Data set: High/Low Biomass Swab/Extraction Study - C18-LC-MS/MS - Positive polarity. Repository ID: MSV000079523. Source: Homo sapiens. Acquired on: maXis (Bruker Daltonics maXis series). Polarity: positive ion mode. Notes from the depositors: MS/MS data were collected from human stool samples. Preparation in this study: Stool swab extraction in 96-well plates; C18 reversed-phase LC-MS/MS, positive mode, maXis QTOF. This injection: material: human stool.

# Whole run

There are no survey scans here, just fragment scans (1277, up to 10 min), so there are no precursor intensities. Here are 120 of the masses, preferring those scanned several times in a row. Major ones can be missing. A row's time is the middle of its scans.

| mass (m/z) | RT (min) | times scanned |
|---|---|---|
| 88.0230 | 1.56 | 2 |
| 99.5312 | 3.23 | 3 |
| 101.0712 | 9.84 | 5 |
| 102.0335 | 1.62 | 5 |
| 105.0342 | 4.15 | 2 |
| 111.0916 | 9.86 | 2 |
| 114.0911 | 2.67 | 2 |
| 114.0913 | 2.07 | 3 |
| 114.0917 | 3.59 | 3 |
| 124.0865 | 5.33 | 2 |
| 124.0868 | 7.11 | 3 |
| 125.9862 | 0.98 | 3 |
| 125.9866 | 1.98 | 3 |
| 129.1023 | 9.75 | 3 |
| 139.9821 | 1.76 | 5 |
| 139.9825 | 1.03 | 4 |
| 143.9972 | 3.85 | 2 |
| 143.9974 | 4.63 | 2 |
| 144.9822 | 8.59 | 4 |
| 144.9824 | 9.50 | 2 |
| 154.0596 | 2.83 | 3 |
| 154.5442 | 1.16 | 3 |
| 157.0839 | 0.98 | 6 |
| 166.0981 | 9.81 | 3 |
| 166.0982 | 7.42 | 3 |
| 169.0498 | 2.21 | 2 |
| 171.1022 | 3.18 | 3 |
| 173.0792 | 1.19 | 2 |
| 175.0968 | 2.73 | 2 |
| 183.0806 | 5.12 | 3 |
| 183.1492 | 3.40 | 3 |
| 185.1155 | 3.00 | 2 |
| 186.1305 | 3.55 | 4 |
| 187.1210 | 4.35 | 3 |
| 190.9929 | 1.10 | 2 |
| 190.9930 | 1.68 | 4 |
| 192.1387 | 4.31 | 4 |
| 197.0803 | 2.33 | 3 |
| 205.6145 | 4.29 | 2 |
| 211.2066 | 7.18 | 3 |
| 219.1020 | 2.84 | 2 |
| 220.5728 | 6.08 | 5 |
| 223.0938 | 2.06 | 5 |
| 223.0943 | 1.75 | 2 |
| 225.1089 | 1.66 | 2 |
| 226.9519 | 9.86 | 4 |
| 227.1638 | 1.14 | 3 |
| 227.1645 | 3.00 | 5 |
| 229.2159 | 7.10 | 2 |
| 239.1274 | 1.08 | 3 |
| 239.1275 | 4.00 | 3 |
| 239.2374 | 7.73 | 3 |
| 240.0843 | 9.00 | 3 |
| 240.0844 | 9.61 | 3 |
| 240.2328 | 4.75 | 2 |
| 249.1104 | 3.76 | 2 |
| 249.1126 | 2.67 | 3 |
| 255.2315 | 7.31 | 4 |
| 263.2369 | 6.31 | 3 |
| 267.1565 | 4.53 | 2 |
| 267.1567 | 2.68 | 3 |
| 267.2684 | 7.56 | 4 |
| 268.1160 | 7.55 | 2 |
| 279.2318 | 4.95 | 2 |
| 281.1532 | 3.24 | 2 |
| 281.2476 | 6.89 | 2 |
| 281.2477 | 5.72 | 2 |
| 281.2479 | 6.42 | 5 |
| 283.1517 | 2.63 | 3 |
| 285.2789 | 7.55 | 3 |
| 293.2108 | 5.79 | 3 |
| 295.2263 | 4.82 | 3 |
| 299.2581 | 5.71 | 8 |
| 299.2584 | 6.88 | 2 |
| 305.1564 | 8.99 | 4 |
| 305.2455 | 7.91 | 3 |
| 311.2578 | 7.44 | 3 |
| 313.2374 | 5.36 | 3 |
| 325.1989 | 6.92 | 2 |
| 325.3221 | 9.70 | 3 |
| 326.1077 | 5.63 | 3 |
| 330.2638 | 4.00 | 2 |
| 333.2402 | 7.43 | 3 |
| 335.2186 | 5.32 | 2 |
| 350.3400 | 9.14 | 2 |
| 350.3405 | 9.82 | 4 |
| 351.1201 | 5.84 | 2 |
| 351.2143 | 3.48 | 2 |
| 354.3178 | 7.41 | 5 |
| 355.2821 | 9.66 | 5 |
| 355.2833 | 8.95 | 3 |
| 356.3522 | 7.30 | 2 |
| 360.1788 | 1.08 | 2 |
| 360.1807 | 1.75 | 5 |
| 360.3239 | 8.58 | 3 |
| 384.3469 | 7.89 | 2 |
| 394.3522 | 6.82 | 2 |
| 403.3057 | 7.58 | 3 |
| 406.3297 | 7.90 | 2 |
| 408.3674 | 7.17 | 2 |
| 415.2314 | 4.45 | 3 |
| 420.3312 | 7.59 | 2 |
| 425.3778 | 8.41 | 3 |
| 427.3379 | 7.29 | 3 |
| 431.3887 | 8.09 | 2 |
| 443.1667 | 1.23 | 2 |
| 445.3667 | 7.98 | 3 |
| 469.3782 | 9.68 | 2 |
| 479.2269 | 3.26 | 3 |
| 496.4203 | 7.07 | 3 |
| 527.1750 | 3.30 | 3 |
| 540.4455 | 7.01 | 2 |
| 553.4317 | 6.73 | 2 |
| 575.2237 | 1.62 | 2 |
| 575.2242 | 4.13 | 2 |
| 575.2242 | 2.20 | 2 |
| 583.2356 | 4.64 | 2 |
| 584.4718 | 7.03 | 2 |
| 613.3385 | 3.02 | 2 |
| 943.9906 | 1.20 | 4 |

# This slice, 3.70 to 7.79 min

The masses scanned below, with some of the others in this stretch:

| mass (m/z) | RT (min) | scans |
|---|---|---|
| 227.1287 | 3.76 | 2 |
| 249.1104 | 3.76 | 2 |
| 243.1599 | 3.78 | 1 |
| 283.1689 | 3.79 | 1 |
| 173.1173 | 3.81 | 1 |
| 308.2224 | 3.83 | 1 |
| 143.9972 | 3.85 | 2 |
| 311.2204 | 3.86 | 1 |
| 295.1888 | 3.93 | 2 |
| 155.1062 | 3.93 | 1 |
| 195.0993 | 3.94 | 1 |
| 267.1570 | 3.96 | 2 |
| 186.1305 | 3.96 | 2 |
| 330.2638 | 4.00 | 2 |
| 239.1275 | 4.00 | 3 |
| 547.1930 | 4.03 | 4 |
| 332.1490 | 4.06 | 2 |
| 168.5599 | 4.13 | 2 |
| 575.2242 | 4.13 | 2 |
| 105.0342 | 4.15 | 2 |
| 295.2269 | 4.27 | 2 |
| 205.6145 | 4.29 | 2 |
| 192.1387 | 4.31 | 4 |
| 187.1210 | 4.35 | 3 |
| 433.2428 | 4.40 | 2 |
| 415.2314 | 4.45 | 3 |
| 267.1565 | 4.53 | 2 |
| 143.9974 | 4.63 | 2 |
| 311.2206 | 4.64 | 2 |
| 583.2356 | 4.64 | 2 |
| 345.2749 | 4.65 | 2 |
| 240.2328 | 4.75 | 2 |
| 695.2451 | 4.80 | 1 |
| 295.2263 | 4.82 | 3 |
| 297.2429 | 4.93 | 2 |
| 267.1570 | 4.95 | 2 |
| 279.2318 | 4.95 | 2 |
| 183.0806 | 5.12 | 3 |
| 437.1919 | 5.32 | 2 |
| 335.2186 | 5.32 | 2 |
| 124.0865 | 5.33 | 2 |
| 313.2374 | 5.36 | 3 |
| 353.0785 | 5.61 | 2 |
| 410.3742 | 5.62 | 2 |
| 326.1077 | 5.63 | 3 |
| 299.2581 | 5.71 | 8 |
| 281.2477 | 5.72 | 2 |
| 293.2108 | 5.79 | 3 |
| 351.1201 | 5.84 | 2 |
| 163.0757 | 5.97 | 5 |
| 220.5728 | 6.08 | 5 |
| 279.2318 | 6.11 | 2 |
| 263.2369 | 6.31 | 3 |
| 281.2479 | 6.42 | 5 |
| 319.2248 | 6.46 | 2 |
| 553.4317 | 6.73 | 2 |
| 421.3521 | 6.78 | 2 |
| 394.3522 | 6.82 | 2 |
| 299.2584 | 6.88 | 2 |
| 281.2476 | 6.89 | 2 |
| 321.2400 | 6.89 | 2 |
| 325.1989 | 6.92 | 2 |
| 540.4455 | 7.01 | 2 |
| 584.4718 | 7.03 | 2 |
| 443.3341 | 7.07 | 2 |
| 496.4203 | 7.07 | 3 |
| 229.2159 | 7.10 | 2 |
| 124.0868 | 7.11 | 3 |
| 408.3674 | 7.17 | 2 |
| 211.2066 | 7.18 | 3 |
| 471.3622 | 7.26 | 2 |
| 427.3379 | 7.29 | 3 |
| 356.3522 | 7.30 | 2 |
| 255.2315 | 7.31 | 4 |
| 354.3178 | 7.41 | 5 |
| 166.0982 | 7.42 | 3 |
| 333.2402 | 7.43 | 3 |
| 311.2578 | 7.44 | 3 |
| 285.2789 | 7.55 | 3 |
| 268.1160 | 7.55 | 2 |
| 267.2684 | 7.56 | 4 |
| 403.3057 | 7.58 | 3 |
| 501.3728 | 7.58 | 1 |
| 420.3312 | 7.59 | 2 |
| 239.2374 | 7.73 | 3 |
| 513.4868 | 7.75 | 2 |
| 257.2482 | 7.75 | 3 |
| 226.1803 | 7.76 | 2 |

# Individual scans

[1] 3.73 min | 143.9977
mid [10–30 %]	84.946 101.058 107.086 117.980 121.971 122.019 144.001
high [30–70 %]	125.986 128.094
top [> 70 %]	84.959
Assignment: Mass differences fit H2O to 125.986.

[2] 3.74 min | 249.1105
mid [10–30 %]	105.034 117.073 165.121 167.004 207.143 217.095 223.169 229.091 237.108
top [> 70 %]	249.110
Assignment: The ion is C12H18NaO4+. Another ion of the same compound would help confirm this.

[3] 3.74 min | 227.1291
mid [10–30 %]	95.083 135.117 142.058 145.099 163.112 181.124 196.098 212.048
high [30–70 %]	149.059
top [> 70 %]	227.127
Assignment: Ion formula probably C12H19O4+. Some main peaks are unassigned, so the spectrum may be mixed.

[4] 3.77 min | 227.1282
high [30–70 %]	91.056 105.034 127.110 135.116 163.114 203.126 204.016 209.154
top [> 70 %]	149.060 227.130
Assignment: Ion formula probably C12H19O4+. Some main peaks are unassigned, so the spectrum may be mixed.

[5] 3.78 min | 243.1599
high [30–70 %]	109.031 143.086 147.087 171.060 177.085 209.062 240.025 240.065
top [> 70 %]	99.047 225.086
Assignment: Ion formula probably C13H23O4+. A better scan would help confirm this. Some main peaks are unassigned, so the spectrum may be mixed.

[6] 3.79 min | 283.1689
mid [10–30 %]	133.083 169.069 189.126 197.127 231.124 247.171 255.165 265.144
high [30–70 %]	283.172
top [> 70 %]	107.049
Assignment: Ion formula probably C19H23O2+. Some main peaks are unassigned, so the spectrum may be mixed.

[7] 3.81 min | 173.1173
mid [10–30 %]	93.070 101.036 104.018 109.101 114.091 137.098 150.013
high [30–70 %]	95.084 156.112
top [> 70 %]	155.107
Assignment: C9H17O3+; most likely C9H16O3 as [M+H]+. No structure assigned.

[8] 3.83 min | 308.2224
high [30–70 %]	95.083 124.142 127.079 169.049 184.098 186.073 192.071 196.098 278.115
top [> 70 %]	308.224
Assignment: Ion formula probably C18H30NO3+. A better scan would help confirm this. Some main peaks are unassigned, so the spectrum may be mixed.

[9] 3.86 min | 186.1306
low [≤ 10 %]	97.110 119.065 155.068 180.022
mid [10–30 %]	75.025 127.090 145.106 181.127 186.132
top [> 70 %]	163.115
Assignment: Unassigned.

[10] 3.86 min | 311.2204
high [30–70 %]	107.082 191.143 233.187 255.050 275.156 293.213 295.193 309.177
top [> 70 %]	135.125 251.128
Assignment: The ion is C18H31O4+. A better scan would help confirm this. Some main peaks are unassigned, so the spectrum may be mixed.

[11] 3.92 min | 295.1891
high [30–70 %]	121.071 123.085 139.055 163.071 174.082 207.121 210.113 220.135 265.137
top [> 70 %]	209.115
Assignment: Ion formula probably C17H27O4+. A better scan would help confirm this. Some main peaks are unassigned, so the spectrum may be mixed.

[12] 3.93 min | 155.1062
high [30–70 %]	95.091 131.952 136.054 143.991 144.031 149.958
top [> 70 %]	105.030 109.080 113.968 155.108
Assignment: Ion formula probably C9H15O2+. A better scan would help confirm this. Some main peaks are unassigned, so the spectrum may be mixed.

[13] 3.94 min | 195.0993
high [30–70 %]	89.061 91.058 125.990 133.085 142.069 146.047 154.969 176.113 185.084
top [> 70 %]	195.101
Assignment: Ion formula probably C9H16NaO3+. Another ion of the same compound would help confirm this. Some main peaks are unassigned, so the spectrum may be mixed.

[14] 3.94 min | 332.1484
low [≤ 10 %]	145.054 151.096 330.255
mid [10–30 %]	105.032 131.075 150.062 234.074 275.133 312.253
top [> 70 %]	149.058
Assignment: Ion formula probably C18H22NO5+. A better scan would help confirm this.

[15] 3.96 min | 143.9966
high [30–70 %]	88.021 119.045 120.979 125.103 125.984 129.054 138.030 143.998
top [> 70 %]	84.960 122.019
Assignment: Reads as inorganic or metal-containing ion. A better scan would help confirm this.

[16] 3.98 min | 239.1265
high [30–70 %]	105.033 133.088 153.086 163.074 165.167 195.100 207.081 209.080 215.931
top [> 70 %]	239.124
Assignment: No annotation.

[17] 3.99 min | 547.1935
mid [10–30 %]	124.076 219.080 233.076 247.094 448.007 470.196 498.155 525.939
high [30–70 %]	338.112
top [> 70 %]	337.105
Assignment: Not annotated.

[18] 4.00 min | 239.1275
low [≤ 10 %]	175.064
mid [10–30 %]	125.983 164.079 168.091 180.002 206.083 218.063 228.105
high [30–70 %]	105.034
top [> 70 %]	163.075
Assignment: C13H19O4+; most likely C13H18O4 as [M+H]+. No structure assigned. Class: Benzene and substituted derivatives. A better scan would help confirm this.
Peaks:
163.075: C10H11O2+
105.034: C7H5O+

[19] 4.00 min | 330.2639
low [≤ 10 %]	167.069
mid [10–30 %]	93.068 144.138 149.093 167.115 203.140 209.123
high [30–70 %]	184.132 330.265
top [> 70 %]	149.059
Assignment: Ion formula probably C18H36NO4+.
Peaks:
330.265: C18H36NO4+ precursor
184.132: C10H18NO2+
149.059: C9H9O2+
144.138: C8H18NO+

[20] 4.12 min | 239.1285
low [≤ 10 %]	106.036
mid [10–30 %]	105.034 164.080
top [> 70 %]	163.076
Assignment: C13H19O4+; most likely C13H18O4 as [M+H]+. No structure assigned. Class: Benzene and substituted derivatives.
Peaks:
163.076: C10H11O2+
105.034: C7H5O+

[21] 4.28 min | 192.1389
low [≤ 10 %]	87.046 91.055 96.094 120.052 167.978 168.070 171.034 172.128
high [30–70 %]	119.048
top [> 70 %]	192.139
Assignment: The ion is C12H18NO+. Class: Benzene and substituted derivatives.
Peaks:
192.139: C12H18NO+ precursor
119.048: C8H7O+
91.055: C7H7+

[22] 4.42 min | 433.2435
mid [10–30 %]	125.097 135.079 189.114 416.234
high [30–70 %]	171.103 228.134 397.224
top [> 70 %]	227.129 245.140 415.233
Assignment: Ion formula probably C21H37O9+.
Peaks:
415.233: C21H35O8+
397.224: C21H33O7+
245.140: C12H21O5+
227.129: C12H19O4+
171.103: C9H15O3+
135.079: C9H11O+
125.097: C8H13O+

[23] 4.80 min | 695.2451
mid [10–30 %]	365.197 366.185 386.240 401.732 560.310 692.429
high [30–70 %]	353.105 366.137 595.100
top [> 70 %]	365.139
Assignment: No confident match or formula.

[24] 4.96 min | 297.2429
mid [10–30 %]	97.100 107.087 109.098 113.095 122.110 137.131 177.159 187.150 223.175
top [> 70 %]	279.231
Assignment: The ion is C18H33O3+.
Peaks:
279.231: C18H31O2+
137.131: C10H17+
113.095: C7H13O+
107.087: C8H11+
97.100: C7H13+

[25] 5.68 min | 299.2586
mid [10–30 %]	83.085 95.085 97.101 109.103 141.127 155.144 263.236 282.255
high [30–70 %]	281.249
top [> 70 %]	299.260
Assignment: The ion is C18H35O3+.
Peaks:
299.260: C18H35O3+ precursor
281.249: C18H33O2+
263.236: C18H31O+
155.144: C10H19O+
141.127: C9H17O+
109.103: C8H13+
97.101: C7H13+
95.085: C7H11+
83.085: C6H11+

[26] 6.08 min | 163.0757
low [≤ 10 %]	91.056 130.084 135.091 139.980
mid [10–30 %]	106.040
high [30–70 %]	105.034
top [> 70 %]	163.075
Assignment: The ion is C10H11O2+.
Candidates for C10H10O2 [M+H]+, with the chance of each:
Allyl benzoate, C=CCOC(=O)c1ccccc1, p=0.48
Benzoylacetone, CC(=O)CC(=O)c1ccccc1, p=0.17
not listed, p=0.35
Peaks:
163.075: C10H11O2+ precursor
105.034: C7H5O+
91.056: C7H7+

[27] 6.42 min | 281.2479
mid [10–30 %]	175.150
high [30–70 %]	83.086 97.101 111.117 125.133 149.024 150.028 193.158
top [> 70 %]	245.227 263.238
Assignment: The ion is C18H33O2+.
Peaks:
263.238: C18H31O+
245.227: C18H29+
193.158: C13H21O+
125.133: C9H17+
111.117: C8H15+
97.101: C7H13+
83.086: C6H11+

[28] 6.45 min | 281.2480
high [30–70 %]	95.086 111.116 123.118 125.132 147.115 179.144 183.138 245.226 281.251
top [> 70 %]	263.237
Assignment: The ion is C18H33O2+.
Peaks:
263.237: C18H31O+
245.226: C18H29+
183.138: C11H19O2+
179.144: C12H19O+
125.132: C9H17+
123.118: C9H15+
111.116: C8H15+
95.086: C7H11+

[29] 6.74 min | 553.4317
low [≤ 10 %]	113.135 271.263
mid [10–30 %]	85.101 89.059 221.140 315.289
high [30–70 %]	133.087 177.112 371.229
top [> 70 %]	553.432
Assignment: C29H61O9+; most likely C29H60O9 as [M+H]+. No structure assigned.
Candidates for C29H60O9 [M+H]+, with the chance of each:
CCCCCCCCCCCCCOCCOCCOCCOCCOCCOCCOCCOCCO, p=0.36
CC(C)CCCCCCCCCCOCCOCCOCCOCCOCCOCCOCCOCCO, p=0.05
not listed, p=0.59
Peaks:
553.432: C29H61O9+ precursor
371.229: C16H35O9+
315.289: C19H39O3+
271.263: C17H35O2+
221.140: C10H21O5+
177.112: C8H17O4+
133.087: C6H13O3+
89.059: C4H9O2+
85.101: C6H13+

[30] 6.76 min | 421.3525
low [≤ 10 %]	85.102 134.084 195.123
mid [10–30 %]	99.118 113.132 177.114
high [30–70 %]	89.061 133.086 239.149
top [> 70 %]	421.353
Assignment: The ion is C23H49O6+. Class: Organooxygen compounds. May be an in-source fragment.
Peaks:
421.353: C23H49O6+ precursor
239.149: C10H23O6+
195.123: C8H19O5+
113.132: C8H17+
99.118: C7H15+
85.102: C6H13+

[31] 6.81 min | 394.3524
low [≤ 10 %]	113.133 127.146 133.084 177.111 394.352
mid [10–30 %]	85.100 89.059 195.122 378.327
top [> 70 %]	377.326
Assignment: C21H48NO5+; most likely C21H44O5 as [M+NH4]+. No structure assigned. Class: Organooxygen compounds.
Candidates for C21H44O5 [M+NH4]+, with the chance of each:
2-[2-[2-(2-tridecoxyethoxy)ethoxy]ethoxy]ethanol, CCCCCCCCCCCCCOCCOCCOCCOCCO, p=0.24
2-[2-[2-[2-(11-methyldodecoxy)ethoxy]ethoxy]ethoxy]ethanol, CC(C)CCCCCCCCCCOCCOCCOCCOCCO, p=0.10
CCCCCCCCCC(C)CCOCCOCCOCCOCCO (in silico), p=0.03
not listed, p=0.63
Peaks:
394.352: C21H48NO5+ precursor
377.326: C21H45O5+
195.122: C8H19O5+
113.133: C8H17+
85.100: C6H13+

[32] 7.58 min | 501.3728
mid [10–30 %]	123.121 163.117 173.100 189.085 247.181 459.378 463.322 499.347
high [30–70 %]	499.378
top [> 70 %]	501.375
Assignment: Ion formula probably C26H54NaO7+. Another ion of the same compound would help confirm this. Some main peaks are unassigned, so the spectrum may be mixed.

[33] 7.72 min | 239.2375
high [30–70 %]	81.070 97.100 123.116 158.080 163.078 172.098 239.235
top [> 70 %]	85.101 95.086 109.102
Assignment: The ion is C16H31O+.
Peaks:
239.235: C16H31O+ precursor
123.116: C9H15+
109.102: C8H13+
95.086: C7H11+
85.101: C6H13+
81.070: C6H9+

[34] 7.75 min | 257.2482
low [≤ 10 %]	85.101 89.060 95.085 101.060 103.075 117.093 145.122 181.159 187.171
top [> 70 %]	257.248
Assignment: The ion is C16H33O2+.
Candidates for C16H32O2 [M+H]+, with the chance of each:
Methyl pentadecanoate, CCCCCCCCCCCCCCC(=O)OC, p=0.31
not listed, p=0.69
Peaks:
257.248: C16H33O2+ precursor
145.122: C8H17O2+
103.075: C5H11O2+
101.060: C5H9O2+
95.085: C7H11+
85.101: C6H13+

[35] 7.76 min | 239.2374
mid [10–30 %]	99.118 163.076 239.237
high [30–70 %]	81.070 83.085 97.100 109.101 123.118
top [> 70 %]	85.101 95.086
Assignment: The ion is C16H31O+. Class: Fatty Acyls.
Peaks:
239.237: C16H31O+ precursor
123.118: C9H15+
109.101: C8H13+
99.118: C7H15+
95.086: C7H11+
85.101: C6H13+
83.085: C6H11+
81.070: C6H9+

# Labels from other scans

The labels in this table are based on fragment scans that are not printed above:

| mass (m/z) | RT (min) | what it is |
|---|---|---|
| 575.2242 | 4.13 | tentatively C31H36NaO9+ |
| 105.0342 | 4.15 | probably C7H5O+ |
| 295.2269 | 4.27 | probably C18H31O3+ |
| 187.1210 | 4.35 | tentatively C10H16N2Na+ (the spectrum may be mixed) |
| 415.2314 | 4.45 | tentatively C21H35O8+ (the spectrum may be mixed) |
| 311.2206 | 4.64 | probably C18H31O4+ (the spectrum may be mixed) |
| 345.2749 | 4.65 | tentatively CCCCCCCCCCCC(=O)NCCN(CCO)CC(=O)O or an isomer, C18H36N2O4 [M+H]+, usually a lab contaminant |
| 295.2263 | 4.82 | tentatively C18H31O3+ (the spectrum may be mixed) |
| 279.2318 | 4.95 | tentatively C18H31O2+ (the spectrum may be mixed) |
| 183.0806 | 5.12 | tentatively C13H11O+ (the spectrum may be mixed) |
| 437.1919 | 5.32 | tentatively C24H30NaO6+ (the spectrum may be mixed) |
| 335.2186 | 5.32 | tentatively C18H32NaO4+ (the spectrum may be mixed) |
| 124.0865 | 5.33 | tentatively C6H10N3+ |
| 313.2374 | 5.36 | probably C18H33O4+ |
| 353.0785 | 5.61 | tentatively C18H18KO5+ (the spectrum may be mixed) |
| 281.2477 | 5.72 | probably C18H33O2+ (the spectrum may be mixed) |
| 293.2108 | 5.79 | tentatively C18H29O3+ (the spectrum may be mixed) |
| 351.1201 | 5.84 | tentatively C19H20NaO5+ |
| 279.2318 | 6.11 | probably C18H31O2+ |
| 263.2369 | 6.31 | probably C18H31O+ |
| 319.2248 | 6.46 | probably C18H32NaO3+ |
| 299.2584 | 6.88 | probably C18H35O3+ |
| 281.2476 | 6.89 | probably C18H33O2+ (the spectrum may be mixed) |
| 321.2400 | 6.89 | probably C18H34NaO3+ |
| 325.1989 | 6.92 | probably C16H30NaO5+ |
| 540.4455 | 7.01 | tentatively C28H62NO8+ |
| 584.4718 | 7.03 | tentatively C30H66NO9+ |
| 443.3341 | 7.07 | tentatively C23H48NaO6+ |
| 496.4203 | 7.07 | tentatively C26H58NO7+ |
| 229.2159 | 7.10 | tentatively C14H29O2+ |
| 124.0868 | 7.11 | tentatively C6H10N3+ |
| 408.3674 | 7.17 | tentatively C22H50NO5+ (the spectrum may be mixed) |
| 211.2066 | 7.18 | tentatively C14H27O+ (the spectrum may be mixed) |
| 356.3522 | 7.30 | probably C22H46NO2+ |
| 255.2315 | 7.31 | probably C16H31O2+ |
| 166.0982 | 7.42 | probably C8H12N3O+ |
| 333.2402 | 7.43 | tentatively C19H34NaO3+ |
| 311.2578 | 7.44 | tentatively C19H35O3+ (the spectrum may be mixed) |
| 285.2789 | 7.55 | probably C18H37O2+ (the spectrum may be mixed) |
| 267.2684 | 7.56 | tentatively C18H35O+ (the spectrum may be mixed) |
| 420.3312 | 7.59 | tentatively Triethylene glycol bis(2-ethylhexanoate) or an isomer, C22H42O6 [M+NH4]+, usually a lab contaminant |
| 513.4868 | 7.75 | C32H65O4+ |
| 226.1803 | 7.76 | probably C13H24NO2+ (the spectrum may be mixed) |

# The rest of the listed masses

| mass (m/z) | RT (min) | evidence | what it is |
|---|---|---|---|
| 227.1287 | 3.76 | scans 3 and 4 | tentatively C12H19O4+ (the spectrum may be mixed) |
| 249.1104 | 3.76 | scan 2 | probably C12H18NaO4+ |
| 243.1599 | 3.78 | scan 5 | tentatively C13H23O4+ (the spectrum may be mixed) |
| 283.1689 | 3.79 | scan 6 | tentatively C19H23O2+ (the spectrum may be mixed) |
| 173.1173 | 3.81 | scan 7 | probably C9H16O3 [M+H]+ |
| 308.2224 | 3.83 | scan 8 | tentatively C18H30NO3+ (the spectrum may be mixed) |
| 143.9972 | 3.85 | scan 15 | probably an inorganic or metal-containing ion |
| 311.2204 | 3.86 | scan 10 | probably C18H31O4+ (the spectrum may be mixed) |
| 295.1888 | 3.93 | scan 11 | tentatively C17H27O4+ (the spectrum may be mixed) |
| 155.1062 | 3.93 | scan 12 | tentatively C9H15O2+ (the spectrum may be mixed) |
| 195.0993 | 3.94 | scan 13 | tentatively C9H16NaO3+ (the spectrum may be mixed) |
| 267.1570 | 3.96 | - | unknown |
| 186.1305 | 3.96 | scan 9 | unknown |
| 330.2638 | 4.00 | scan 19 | tentatively C18H36NO4+ |
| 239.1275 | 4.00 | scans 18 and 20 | probably C13H18O4 [M+H]+ |
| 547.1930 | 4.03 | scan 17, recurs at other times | unknown (perhaps background, or a peak's tail) |
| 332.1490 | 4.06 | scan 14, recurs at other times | tentatively C18H22NO5+ (perhaps background, or a peak's tail) |
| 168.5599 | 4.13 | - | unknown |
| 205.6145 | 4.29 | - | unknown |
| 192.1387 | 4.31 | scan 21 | C12H18NO+ |
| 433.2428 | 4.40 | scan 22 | tentatively C21H37O9+ |
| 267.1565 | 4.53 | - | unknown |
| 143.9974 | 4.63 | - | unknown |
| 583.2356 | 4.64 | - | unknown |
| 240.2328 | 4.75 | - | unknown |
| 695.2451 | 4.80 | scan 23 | unknown |
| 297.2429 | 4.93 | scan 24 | C18H33O3+ |
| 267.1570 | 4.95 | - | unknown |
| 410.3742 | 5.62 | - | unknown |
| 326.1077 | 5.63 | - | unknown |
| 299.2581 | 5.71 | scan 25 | C18H35O3+ |
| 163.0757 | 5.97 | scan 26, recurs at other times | C10H11O2+ (perhaps background, or a peak's tail) |
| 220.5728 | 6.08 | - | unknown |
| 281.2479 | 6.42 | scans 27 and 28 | C18H33O2+ |
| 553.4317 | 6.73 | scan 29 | probably C29H60O9 [M+H]+, in a PEG-type series, so probably a contaminant |
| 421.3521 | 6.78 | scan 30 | C23H49O6+, in a PEG-type series, so probably a contaminant |
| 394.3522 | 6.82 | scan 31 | probably C21H44O5 [M+NH4]+ |
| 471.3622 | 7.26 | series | probably an ethoxylated polymer, in a series 44.026 Da apart in neutral mass |
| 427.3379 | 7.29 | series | probably an ethoxylated polymer, in a series 44.026 Da apart in neutral mass |
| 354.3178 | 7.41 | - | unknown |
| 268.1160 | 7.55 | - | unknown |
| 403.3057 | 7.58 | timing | probably [M+H]+ of the molecule that gives 420.3312 (tentatively Triethylene glycol bis(2-ethylhexanoate) or an isomer), usually a lab contaminant |
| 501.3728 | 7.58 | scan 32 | tentatively C26H54NaO7+ (the spectrum may be mixed) |
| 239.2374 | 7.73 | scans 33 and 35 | C16H31O+ |
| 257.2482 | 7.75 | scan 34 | C16H33O2+ |

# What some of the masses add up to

- At 7.59 min, 2 masses probably come from one molecule, tentatively Triethylene glycol bis(2-ethylhexanoate) or an isomer (C22H42O6), usually a lab contaminant: 420.3312 [M+NH4]+ and 403.3057 [M+H]+.